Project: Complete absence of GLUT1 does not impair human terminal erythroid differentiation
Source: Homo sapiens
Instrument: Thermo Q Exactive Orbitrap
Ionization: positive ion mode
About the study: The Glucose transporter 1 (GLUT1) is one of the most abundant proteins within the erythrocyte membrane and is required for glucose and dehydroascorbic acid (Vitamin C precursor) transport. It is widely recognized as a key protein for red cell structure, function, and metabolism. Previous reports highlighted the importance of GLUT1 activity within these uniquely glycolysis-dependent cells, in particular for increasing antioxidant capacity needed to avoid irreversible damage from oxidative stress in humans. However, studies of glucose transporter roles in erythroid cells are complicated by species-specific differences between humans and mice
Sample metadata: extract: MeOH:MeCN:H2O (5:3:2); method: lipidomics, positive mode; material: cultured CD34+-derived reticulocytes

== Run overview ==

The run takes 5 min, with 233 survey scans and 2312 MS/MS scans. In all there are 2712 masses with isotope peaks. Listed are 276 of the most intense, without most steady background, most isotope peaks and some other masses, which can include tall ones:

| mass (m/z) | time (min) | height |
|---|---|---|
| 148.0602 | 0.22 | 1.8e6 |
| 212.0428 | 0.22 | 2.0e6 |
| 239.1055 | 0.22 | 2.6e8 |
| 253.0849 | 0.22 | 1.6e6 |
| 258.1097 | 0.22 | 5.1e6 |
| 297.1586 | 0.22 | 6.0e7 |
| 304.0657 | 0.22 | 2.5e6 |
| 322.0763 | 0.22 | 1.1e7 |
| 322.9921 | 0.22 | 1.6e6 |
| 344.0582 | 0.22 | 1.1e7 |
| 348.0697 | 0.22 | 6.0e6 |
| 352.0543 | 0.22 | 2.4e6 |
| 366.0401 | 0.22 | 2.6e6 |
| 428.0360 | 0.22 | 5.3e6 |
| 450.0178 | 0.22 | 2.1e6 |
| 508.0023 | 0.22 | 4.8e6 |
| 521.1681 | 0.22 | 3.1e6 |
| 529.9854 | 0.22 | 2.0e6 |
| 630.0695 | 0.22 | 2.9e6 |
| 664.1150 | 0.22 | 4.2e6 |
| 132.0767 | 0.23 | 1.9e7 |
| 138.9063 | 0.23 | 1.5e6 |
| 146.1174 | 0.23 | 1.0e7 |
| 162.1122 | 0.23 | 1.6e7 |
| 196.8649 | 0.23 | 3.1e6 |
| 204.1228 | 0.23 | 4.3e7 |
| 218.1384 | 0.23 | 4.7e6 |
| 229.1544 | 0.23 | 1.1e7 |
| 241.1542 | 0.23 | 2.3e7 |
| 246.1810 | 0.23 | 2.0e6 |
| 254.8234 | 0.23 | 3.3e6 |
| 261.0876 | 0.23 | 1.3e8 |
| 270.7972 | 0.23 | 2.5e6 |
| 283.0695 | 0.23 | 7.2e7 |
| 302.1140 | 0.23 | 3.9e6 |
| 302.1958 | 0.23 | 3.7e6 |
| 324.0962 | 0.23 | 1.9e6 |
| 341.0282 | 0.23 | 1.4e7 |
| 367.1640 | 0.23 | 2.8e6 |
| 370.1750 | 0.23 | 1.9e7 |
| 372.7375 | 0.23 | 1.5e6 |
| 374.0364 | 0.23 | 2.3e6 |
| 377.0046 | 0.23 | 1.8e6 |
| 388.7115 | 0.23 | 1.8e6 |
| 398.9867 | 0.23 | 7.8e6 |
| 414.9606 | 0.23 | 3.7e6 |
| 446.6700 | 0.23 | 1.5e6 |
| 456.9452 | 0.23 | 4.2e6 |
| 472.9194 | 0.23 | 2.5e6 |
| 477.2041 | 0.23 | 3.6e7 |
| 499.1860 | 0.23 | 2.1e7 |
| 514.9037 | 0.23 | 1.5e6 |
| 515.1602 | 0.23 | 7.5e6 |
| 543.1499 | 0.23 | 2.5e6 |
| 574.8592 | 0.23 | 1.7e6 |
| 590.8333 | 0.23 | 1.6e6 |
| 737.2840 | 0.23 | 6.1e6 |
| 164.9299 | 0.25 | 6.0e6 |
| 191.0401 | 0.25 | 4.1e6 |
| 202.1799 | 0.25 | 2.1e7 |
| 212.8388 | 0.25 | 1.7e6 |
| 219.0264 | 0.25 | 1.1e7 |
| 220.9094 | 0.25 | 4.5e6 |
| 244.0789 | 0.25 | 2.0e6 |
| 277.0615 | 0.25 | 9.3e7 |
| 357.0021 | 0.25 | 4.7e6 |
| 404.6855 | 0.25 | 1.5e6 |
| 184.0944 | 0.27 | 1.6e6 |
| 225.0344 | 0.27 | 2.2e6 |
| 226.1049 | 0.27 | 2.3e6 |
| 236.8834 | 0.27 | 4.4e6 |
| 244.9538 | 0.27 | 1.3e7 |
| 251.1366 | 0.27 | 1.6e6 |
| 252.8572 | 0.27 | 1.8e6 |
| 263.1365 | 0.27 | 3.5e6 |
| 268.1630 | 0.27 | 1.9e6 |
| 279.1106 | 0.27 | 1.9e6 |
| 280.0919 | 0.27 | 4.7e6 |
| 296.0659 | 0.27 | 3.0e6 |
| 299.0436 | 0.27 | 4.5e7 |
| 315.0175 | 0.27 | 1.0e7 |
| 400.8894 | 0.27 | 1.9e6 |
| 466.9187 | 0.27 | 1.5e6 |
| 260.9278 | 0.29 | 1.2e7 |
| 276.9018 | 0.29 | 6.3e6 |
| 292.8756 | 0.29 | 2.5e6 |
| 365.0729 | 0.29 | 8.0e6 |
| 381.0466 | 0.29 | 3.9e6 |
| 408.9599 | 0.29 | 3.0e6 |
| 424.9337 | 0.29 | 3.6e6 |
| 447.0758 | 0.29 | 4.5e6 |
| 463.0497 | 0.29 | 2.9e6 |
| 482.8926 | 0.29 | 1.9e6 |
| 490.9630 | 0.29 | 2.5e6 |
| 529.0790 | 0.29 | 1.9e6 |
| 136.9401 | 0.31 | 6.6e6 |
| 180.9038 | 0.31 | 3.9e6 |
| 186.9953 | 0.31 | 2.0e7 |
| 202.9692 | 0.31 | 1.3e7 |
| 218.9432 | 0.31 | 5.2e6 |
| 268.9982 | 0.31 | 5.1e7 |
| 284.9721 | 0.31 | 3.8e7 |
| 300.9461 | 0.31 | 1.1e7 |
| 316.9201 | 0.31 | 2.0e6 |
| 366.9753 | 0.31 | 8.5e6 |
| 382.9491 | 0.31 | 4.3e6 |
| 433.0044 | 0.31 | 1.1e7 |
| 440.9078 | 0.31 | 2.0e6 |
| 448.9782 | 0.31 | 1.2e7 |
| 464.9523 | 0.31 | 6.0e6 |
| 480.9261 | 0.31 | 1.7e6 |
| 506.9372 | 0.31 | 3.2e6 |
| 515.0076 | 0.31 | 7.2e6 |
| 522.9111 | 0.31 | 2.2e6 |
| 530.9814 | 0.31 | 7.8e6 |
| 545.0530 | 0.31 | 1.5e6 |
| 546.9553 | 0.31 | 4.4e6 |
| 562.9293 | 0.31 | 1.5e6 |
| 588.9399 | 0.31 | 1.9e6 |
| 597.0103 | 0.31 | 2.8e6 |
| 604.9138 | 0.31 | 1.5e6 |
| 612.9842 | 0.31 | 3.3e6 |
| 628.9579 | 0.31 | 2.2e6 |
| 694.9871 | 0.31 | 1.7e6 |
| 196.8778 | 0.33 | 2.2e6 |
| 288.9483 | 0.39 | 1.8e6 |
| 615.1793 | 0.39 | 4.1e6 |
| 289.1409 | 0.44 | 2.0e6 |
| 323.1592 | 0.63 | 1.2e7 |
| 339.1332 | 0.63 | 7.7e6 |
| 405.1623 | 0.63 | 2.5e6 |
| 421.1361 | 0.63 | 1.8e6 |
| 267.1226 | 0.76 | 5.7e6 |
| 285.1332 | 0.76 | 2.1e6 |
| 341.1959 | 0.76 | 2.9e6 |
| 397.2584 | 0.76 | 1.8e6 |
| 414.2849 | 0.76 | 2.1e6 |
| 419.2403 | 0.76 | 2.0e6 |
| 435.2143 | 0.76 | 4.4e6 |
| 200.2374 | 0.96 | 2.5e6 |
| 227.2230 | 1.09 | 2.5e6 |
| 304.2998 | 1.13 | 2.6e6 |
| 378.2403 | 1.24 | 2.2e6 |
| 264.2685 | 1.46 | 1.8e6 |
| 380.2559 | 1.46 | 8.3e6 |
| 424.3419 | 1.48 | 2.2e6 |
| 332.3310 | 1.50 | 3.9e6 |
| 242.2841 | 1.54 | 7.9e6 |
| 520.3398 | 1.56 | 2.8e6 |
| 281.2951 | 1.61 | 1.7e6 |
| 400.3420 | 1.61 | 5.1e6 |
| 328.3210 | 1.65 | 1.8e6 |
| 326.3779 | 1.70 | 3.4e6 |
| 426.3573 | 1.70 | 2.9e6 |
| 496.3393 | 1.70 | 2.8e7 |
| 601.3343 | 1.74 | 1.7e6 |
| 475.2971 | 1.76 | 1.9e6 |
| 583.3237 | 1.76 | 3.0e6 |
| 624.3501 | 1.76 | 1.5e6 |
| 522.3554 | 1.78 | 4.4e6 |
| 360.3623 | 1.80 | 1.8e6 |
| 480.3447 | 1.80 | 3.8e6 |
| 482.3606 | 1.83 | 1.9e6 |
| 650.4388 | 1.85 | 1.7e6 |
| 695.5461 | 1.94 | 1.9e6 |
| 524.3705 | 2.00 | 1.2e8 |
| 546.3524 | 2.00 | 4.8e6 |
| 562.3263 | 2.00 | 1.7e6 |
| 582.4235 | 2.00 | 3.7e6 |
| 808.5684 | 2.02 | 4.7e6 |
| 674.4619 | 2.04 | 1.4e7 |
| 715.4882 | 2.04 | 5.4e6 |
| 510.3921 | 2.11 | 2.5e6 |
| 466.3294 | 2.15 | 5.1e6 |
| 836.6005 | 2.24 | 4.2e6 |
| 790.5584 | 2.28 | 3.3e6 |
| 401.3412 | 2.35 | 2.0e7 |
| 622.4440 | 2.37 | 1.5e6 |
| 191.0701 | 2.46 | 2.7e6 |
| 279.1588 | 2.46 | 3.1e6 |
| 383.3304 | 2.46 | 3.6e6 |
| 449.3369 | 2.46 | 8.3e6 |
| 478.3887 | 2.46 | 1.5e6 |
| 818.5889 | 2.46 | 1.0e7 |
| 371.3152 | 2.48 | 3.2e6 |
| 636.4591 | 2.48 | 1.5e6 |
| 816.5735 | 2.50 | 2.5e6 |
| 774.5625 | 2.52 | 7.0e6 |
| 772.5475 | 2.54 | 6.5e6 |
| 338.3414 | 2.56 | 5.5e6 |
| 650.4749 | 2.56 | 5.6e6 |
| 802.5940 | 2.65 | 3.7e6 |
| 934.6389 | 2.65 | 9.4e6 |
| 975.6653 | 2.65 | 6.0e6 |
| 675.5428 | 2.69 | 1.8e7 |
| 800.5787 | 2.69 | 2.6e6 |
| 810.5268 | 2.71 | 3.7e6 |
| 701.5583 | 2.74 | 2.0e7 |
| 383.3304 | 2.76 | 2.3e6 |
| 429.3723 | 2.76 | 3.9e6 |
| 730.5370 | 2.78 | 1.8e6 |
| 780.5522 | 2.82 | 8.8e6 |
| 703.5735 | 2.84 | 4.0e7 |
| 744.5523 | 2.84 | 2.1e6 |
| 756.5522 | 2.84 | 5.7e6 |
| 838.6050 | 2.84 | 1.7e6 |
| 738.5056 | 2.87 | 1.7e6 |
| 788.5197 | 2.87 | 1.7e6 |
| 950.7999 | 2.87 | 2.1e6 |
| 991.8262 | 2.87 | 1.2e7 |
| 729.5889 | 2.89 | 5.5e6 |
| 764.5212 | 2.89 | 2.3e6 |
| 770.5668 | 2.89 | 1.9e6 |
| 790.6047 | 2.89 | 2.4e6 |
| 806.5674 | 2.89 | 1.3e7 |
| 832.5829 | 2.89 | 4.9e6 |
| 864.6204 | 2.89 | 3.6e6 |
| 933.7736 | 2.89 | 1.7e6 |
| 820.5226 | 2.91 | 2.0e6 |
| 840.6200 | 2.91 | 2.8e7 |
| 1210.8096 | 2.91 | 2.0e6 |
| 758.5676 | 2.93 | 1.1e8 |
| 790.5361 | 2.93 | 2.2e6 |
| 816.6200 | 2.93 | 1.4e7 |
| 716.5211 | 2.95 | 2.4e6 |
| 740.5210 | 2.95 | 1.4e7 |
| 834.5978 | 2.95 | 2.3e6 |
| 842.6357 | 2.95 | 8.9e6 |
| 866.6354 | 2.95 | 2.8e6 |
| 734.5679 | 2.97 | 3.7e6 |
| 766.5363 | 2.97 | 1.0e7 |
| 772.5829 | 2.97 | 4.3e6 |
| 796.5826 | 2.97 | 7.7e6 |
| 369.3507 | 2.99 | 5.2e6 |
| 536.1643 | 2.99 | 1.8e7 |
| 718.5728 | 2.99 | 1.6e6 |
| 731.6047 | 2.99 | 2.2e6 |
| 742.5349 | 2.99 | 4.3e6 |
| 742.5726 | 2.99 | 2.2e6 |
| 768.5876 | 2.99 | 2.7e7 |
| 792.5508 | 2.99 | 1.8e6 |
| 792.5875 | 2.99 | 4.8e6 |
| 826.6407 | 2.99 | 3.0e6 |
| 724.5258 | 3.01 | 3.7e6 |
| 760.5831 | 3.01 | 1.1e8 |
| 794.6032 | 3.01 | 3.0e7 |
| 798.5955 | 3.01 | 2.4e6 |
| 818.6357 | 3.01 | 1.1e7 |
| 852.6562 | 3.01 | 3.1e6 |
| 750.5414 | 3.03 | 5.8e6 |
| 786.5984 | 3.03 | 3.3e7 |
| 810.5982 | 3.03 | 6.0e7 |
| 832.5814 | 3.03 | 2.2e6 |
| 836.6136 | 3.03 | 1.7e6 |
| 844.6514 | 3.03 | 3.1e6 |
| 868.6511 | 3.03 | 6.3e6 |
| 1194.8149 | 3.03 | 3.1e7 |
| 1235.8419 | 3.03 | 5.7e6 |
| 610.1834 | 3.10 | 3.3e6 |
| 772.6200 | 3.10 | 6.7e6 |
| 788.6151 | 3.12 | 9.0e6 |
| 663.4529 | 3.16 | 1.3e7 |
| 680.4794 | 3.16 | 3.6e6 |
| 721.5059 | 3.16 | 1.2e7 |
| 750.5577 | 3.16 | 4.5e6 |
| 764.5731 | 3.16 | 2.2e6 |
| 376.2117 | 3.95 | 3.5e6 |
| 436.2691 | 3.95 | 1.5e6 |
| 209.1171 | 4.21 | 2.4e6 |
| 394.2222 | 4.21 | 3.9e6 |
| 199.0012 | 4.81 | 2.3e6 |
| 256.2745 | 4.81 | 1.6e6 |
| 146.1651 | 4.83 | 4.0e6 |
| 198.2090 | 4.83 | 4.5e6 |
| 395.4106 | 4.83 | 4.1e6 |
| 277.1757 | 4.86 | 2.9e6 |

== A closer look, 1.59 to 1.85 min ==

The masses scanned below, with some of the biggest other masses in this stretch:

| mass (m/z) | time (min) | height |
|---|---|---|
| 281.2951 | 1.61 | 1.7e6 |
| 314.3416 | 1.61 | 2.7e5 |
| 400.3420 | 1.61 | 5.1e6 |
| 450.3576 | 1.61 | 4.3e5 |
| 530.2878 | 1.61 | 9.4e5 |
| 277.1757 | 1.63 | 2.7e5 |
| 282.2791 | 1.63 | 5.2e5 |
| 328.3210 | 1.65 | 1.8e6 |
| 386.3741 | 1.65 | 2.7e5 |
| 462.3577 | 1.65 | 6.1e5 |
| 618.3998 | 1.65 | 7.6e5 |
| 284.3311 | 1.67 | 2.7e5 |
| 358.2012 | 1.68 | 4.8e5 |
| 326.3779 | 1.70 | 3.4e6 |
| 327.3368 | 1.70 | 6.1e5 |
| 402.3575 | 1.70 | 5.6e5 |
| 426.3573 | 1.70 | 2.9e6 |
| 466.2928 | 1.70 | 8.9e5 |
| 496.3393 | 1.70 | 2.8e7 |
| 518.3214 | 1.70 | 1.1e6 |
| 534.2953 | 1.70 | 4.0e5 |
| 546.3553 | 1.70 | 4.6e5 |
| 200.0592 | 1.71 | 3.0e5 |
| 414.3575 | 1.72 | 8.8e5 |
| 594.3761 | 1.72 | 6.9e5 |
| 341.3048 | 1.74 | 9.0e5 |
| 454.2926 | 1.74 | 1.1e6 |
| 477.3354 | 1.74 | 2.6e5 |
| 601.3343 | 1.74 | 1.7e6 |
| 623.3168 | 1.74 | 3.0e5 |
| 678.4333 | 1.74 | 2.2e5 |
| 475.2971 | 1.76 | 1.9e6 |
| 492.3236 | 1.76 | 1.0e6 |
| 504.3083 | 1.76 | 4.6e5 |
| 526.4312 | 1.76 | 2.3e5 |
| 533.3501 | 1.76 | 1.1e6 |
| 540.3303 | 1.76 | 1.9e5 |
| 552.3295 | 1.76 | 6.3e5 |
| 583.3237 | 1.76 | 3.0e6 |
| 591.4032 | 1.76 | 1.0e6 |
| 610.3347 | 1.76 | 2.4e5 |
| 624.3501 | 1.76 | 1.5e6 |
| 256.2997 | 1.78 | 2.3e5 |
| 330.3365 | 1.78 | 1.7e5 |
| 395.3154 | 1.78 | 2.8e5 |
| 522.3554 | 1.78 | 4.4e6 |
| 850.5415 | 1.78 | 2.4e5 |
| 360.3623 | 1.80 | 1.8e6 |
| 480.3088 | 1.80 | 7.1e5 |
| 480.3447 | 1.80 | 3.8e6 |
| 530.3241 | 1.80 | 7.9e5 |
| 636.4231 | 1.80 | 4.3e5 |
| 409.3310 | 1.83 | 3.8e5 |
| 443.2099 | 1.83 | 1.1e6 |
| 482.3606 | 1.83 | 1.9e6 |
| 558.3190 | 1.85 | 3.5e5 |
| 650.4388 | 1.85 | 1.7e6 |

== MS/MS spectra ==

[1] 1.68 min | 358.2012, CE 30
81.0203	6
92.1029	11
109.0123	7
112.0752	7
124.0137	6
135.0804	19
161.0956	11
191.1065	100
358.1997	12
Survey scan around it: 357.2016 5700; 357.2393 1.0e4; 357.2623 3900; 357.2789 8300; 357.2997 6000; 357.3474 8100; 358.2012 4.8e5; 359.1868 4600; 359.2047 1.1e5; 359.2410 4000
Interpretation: [M+NH4]+ of C21H24O4, probably Bisphenol A diglycidyl ether, CC(C)(c1ccc(OCC2CO2)cc1)c1ccc(OCC2CO2)cc1. (p = 0.87).
Ranked candidates for C21H24O4 [M+NH4]+: Bisphenol A diglycidyl ether, CC(C)(c1ccc(OCC2CO2)cc1)c1ccc(OCC2CO2)cc1 0.87; not listed 0.13
Annotated peaks: m/z 358.1997 C21H28NO4+ precursor; m/z 191.1065 C12H15O2+ (*C(C)(C)c1ccc(OCC2CO2)cc1); m/z 161.0956 C11H13O+ (loss of C10H15NO3); m/z 135.0804 C9H11O+

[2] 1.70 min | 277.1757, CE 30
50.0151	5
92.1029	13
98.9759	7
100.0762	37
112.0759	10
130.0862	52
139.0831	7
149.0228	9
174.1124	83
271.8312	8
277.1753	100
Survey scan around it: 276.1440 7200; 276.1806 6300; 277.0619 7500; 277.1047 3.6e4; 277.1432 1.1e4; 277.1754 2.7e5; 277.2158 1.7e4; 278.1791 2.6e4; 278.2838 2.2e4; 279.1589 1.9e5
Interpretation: Tentative composition C12H25N2O5+. (p = 0.81).
Annotated peaks: m/z 277.1753 C12H25N2O5+ precursor; m/z 174.1124 C8H16NO3+ (loss of C4H9NO2); m/z 149.0228 C8H5O3+; m/z 130.0862 C6H12NO2+ (loss of C6H13NO3); m/z 112.0759 C6H10NO+ (loss of C6H15NO4); m/z 100.0762 C5H10NO+ (loss of C7H15NO4)

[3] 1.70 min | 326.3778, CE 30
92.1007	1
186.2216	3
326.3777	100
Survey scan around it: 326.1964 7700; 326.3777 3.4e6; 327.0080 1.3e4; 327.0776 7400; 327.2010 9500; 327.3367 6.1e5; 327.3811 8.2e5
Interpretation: [M]+ of C22H48N; probably Didecyl-dimethylammonium, CCCCCCCCCC[N+](C)(C)CCCCCCCCCC or a near isomer. (p = 0.84). Likely class: Organonitrogen compounds. A better scan would help confirm this.
Annotated peaks: m/z 326.3777 C22H48N+ precursor; m/z 186.2216 C12H28N+ (loss of C10H20)

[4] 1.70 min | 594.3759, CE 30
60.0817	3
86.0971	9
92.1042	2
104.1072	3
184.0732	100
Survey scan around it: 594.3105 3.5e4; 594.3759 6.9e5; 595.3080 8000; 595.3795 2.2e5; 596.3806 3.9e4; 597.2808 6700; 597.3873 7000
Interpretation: Probably PC 21:1;O, C29H57NO9P, as [M]+. (p = 0.83).
Annotated peaks: m/z 184.0732 C5H15NO4P+; m/z 86.0971 C5H12N+

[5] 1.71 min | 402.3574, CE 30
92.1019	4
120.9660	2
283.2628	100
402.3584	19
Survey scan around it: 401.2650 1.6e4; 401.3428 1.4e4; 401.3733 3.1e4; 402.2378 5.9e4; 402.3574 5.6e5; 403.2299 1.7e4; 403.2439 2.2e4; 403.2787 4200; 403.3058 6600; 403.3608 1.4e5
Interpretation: Tentative composition C23H48NO4+.

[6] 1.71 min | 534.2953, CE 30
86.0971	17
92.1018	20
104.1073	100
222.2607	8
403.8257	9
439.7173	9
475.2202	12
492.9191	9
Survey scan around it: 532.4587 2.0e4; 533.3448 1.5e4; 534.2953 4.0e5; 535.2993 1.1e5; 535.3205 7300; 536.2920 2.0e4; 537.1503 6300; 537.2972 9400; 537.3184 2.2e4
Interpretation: Probably LPC 16:0, C24H50NO7P, as [M+K]+. A better scan would help confirm this. (p = 0.78).
Annotated peaks: m/z 104.1073 C5H14NO+; m/z 86.0971 C5H12N+

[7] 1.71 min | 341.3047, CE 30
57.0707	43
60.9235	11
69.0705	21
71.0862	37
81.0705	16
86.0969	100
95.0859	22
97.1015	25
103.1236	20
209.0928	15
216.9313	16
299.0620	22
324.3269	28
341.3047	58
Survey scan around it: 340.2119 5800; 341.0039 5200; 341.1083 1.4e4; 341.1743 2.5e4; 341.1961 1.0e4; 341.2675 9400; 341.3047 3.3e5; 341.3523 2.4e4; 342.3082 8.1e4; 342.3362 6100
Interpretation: Unassigned.

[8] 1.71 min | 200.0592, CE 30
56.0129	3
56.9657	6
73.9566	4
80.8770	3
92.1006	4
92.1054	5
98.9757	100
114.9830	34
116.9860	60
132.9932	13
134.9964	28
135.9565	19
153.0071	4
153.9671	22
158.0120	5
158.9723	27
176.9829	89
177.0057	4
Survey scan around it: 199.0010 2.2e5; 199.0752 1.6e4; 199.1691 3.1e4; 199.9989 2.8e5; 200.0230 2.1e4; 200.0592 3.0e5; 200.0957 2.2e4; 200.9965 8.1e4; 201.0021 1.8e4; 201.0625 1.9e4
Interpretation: Reads as calcium adduct ion (CaC8H13N2Na+). (p = 0.72) The spectrum may be mixed.

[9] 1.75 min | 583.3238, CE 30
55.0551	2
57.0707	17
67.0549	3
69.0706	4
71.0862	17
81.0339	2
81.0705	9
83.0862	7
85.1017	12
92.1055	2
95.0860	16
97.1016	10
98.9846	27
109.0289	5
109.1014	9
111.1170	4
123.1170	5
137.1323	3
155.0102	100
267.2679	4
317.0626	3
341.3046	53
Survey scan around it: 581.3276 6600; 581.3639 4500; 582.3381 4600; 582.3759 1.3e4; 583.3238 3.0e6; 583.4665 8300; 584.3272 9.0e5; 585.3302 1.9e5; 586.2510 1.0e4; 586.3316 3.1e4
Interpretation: Probably LPI 18:0, C27H53O12P, as [M+H-H2O]+. (p = 0.81).
Annotated peaks: m/z 267.2679 C18H35O+; m/z 155.0102 C3H8O5P+; m/z 123.1170 C9H15+; m/z 111.1170 C8H15+; m/z 109.1014 C8H13+; m/z 109.0289 C6H5O2+; m/z 98.9846 H4O4P+; m/z 97.1016 C7H13+; m/z 95.0860 C7H11+; m/z 85.1017 C6H13+; m/z 83.0862 C6H11+; m/z 81.0705 C6H9+; m/z 71.0862 C5H11+; m/z 69.0706 C5H9+; m/z 57.0707 C4H9+

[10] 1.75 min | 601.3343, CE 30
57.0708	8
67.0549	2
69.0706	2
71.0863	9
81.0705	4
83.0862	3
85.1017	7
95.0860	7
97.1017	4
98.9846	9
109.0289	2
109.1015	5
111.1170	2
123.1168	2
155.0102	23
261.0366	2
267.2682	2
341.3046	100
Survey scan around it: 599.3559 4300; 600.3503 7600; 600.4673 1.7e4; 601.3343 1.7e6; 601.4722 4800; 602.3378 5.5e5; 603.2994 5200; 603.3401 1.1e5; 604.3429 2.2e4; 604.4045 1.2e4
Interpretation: Elutes with scan 9, and together they fit one molecule, C27H53O12P, as [M+H-H2O]+ there and [M+H]+ here. The ion is then C27H54O12P+.

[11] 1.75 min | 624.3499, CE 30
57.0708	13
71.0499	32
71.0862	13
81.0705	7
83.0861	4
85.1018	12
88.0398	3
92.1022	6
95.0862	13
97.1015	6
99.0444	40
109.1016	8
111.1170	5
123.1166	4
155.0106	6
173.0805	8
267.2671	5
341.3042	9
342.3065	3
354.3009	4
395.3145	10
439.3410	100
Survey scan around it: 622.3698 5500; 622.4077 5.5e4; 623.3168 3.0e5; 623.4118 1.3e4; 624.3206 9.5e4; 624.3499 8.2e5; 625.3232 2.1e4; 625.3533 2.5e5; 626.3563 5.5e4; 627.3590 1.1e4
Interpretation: Composition C29H55NO11P+; not identified further. (p = 0.98). Likely class: Glycerophospholipids.
Annotated peaks: m/z 354.3009 C21H40NO3+; m/z 173.0805 C8H13O4+; m/z 155.0106 C3H8O5P+; m/z 123.1166 C9H15+; m/z 111.1170 C8H15+; m/z 109.1016 C8H13+; m/z 99.0444 C5H7O2+; m/z 97.1015 C7H13+; m/z 95.0862 C7H11+; m/z 85.1018 C6H13+; m/z 83.0861 C6H11+; m/z 81.0705 C6H9+; m/z 71.0862 C5H11+; m/z 71.0499 C4H7O+; m/z 57.0708 C4H9+

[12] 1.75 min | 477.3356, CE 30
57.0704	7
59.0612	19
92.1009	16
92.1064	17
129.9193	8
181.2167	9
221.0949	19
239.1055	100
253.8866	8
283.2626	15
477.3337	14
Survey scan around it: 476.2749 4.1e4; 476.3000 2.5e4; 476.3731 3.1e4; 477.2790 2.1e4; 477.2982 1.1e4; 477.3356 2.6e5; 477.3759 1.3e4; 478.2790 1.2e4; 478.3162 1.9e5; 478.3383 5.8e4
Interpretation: Ranked ion formulas (unconfirmed): C26H46N4O2P+, score 0.39.

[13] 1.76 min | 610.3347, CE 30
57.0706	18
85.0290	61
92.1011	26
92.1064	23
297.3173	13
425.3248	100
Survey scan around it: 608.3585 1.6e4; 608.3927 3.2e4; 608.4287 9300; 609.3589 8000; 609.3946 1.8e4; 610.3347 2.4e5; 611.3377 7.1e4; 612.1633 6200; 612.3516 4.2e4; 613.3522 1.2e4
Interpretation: Composition C28H53NO11P+; not identified further. A better scan would help confirm this.

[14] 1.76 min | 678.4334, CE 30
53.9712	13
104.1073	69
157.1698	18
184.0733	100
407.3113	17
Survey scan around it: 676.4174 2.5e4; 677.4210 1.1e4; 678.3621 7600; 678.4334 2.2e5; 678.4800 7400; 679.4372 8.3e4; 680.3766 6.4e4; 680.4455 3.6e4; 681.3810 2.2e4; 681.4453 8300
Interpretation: Tentatively the lipid PS 28:1 (C34H64NO10P, [M+H]+). (p = 0.54).
Annotated peaks: m/z 184.0733 C5H15NO4P+; m/z 104.1073 C5H14NO+

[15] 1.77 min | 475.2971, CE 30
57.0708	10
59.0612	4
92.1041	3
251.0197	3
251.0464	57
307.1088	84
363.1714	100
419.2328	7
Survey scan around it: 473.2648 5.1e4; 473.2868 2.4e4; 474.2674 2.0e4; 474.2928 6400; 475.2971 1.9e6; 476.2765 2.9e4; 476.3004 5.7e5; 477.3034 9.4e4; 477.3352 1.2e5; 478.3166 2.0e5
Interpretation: Composition C28H44O4P+; not identified further.

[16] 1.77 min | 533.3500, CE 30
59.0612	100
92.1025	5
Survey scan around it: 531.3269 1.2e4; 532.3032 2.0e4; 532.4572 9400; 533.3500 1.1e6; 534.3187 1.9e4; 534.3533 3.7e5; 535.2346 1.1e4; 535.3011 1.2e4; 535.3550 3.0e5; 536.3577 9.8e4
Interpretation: Tentative composition C30H50N2O4P+. Another ion of the same compound would help confirm this. (p = 0.72).
Annotated peaks: m/z 59.0612 C2H7N2+

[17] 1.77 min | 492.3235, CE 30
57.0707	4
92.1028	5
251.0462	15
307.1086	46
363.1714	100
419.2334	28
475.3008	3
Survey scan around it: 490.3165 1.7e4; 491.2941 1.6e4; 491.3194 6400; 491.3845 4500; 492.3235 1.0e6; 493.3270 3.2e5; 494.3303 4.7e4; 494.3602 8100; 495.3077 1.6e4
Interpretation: Composition C28H47NO4P+; not identified further. Another ion of the same compound would help confirm this.

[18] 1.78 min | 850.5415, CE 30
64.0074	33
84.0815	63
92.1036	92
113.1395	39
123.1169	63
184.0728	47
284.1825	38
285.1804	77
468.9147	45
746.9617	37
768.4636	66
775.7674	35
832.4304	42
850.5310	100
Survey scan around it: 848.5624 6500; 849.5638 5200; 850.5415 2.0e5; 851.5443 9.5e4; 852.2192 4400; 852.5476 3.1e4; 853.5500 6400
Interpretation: Lipid: PC 42:12 (C50H76NO8P, [M+H]+).
Annotated peaks: m/z 850.5310 C50H77NO8P+ precursor; m/z 768.4636 C44H67NO8P+ (loss of C6H10); m/z 123.1169 C9H15+; m/z 84.0815 C5H10N+

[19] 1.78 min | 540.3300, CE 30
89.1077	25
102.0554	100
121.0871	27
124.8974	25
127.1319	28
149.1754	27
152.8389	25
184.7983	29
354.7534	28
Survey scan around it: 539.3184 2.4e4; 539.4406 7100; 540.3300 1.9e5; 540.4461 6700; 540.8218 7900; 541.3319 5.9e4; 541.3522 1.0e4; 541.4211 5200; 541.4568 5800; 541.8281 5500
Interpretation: No annotation.

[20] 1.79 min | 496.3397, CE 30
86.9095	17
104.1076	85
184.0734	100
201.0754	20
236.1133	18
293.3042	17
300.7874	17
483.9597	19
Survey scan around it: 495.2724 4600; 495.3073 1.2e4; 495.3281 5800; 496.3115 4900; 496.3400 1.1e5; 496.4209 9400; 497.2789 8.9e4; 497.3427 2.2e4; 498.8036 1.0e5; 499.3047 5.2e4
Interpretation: Comes out with scan 6, and together they fit one molecule, C24H50NO7P, as [M+K]+ there and [M+H]+ here. [M+H]+ of LPC 16:0, C24H50NO7P (rule-based lipid annotation).
Annotated peaks: m/z 184.0734 C5H15NO4P+; m/z 104.1076 C5H14NO+

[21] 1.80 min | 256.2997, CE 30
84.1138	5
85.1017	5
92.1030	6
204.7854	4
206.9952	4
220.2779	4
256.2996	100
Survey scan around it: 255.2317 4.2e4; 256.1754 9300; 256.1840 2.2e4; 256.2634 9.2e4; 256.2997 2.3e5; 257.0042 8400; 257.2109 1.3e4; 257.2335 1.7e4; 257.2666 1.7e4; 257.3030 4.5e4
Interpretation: Tentative composition C17H38N+.

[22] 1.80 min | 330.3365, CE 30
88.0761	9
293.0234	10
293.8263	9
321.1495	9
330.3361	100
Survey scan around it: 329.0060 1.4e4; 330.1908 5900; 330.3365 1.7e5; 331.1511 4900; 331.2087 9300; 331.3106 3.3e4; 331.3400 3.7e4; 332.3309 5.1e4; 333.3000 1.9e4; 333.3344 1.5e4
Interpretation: Tentative composition C20H44NO2+.

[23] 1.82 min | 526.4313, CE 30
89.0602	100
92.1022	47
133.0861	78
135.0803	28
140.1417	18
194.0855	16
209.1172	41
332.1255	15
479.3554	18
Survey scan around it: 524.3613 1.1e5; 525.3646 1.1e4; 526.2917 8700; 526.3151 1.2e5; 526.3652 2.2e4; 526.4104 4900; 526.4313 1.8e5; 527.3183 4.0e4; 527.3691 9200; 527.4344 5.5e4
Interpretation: Likely formula C27H56O8 ([M+NH4]+, ion C27H60NO8+). (p = 0.86). Likely class: Organooxygen compounds. A better scan would help confirm this.
Ranked candidates for C27H56O8 [M+NH4]+: CCCCCCCCCCCCCOCCOCCOCCOCCOCCOCCOCCO 0.29; CC(C)CCCCCCCCCCOCCOCCOCCOCCOCCOCCOCCO 0.07; not listed 0.64
Annotated peaks: m/z 209.1172 C12H17O3+; m/z 135.0803 C9H11O+

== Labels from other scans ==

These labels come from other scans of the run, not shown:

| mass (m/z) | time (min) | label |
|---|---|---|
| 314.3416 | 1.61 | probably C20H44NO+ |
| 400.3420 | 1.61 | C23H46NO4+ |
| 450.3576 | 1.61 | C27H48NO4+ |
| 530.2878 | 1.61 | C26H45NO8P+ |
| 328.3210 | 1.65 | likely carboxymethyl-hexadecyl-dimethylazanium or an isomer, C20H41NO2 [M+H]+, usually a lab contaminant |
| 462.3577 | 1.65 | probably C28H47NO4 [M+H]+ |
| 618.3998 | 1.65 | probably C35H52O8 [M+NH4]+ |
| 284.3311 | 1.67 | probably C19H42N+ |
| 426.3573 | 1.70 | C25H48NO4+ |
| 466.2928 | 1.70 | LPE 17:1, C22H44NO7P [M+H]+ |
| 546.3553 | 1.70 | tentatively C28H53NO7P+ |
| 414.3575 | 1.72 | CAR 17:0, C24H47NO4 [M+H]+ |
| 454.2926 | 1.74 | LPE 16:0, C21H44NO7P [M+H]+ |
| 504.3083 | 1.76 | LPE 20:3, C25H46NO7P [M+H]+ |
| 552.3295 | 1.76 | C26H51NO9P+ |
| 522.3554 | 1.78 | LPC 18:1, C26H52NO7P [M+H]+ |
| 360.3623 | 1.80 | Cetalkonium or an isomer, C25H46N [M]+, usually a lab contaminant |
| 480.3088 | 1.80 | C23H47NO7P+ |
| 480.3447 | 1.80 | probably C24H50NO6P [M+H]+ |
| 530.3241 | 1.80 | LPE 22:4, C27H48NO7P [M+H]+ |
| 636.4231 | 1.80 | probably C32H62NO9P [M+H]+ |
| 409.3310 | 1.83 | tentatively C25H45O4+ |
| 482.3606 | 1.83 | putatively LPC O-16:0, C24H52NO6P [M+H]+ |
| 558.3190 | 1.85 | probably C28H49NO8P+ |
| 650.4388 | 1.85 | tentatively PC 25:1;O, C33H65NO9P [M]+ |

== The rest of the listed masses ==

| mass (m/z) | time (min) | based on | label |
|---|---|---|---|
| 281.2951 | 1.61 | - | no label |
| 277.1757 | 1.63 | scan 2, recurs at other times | tentatively C12H25N2O5+ (perhaps background, or a peak's tail) |
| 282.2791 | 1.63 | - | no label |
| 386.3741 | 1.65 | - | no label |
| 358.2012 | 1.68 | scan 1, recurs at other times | likely Bisphenol A diglycidyl ether, C21H24O4 [M+NH4]+, usually a lab contaminant (perhaps background, or a peak's tail) |
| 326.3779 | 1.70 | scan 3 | likely Didecyl-dimethylammonium or an isomer, C22H48N [M]+, usually a lab contaminant |
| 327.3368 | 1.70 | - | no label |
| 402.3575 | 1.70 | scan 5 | tentatively C23H48NO4+ |
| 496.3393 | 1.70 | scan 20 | LPC 16:0, C24H50NO7P [M+H]+ |
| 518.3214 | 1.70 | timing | probably [M+Na]+ of the molecule that gives 496.3393 (LPC 16:0) |
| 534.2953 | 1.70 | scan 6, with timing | probably [M+K]+ of the molecule that gives 496.3393 (LPC 16:0) |
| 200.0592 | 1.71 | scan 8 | probably a calcium adduct ion |
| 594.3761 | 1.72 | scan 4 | likely PC 21:1;O, C29H57NO9P [M]+ |
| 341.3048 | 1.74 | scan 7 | no label |
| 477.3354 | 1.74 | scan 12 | no label |
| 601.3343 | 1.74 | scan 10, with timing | probably [M+H]+ of the molecule that gives 583.3237 (likely LPI 18:0) |
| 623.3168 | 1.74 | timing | probably [M+Na]+ of the molecule that gives 583.3237 (likely LPI 18:0) |
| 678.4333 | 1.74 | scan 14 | tentatively PS 28:1, C34H64NO10P [M+H]+ |
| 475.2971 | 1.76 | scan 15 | probably C28H44O4P+ |
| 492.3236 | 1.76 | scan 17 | probably C28H47NO4P+ |
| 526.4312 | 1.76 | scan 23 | probably C27H56O8 [M+NH4]+ |
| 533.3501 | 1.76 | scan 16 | tentatively C30H50N2O4P+ |
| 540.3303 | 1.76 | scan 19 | no label |
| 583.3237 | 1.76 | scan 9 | likely LPI 18:0, C27H53O12P [M+H-H2O]+ |
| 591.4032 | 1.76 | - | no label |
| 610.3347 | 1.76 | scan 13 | probably C28H53NO11P+ |
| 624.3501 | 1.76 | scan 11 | C29H55NO11P+ |
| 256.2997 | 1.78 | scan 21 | tentatively C17H38N+ |
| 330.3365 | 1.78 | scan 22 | tentatively C20H44NO2+ |
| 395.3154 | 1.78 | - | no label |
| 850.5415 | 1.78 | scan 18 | PC 42:12, C50H76NO8P [M+H]+ |
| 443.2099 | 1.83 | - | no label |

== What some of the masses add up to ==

- At 1.70 min, 3 masses probably come from one molecule, LPC 16:0 (C24H50NO7P): 496.3393 [M+H]+, 518.3214 [M+Na]+ and 534.2953 [M+K]+.
- At 1.76 min, 3 masses probably come from one molecule, likely LPI 18:0 (C27H53O12P): 583.3237 [M+H-H2O]+, 601.3343 [M+H]+ and 623.3168 [M+Na]+.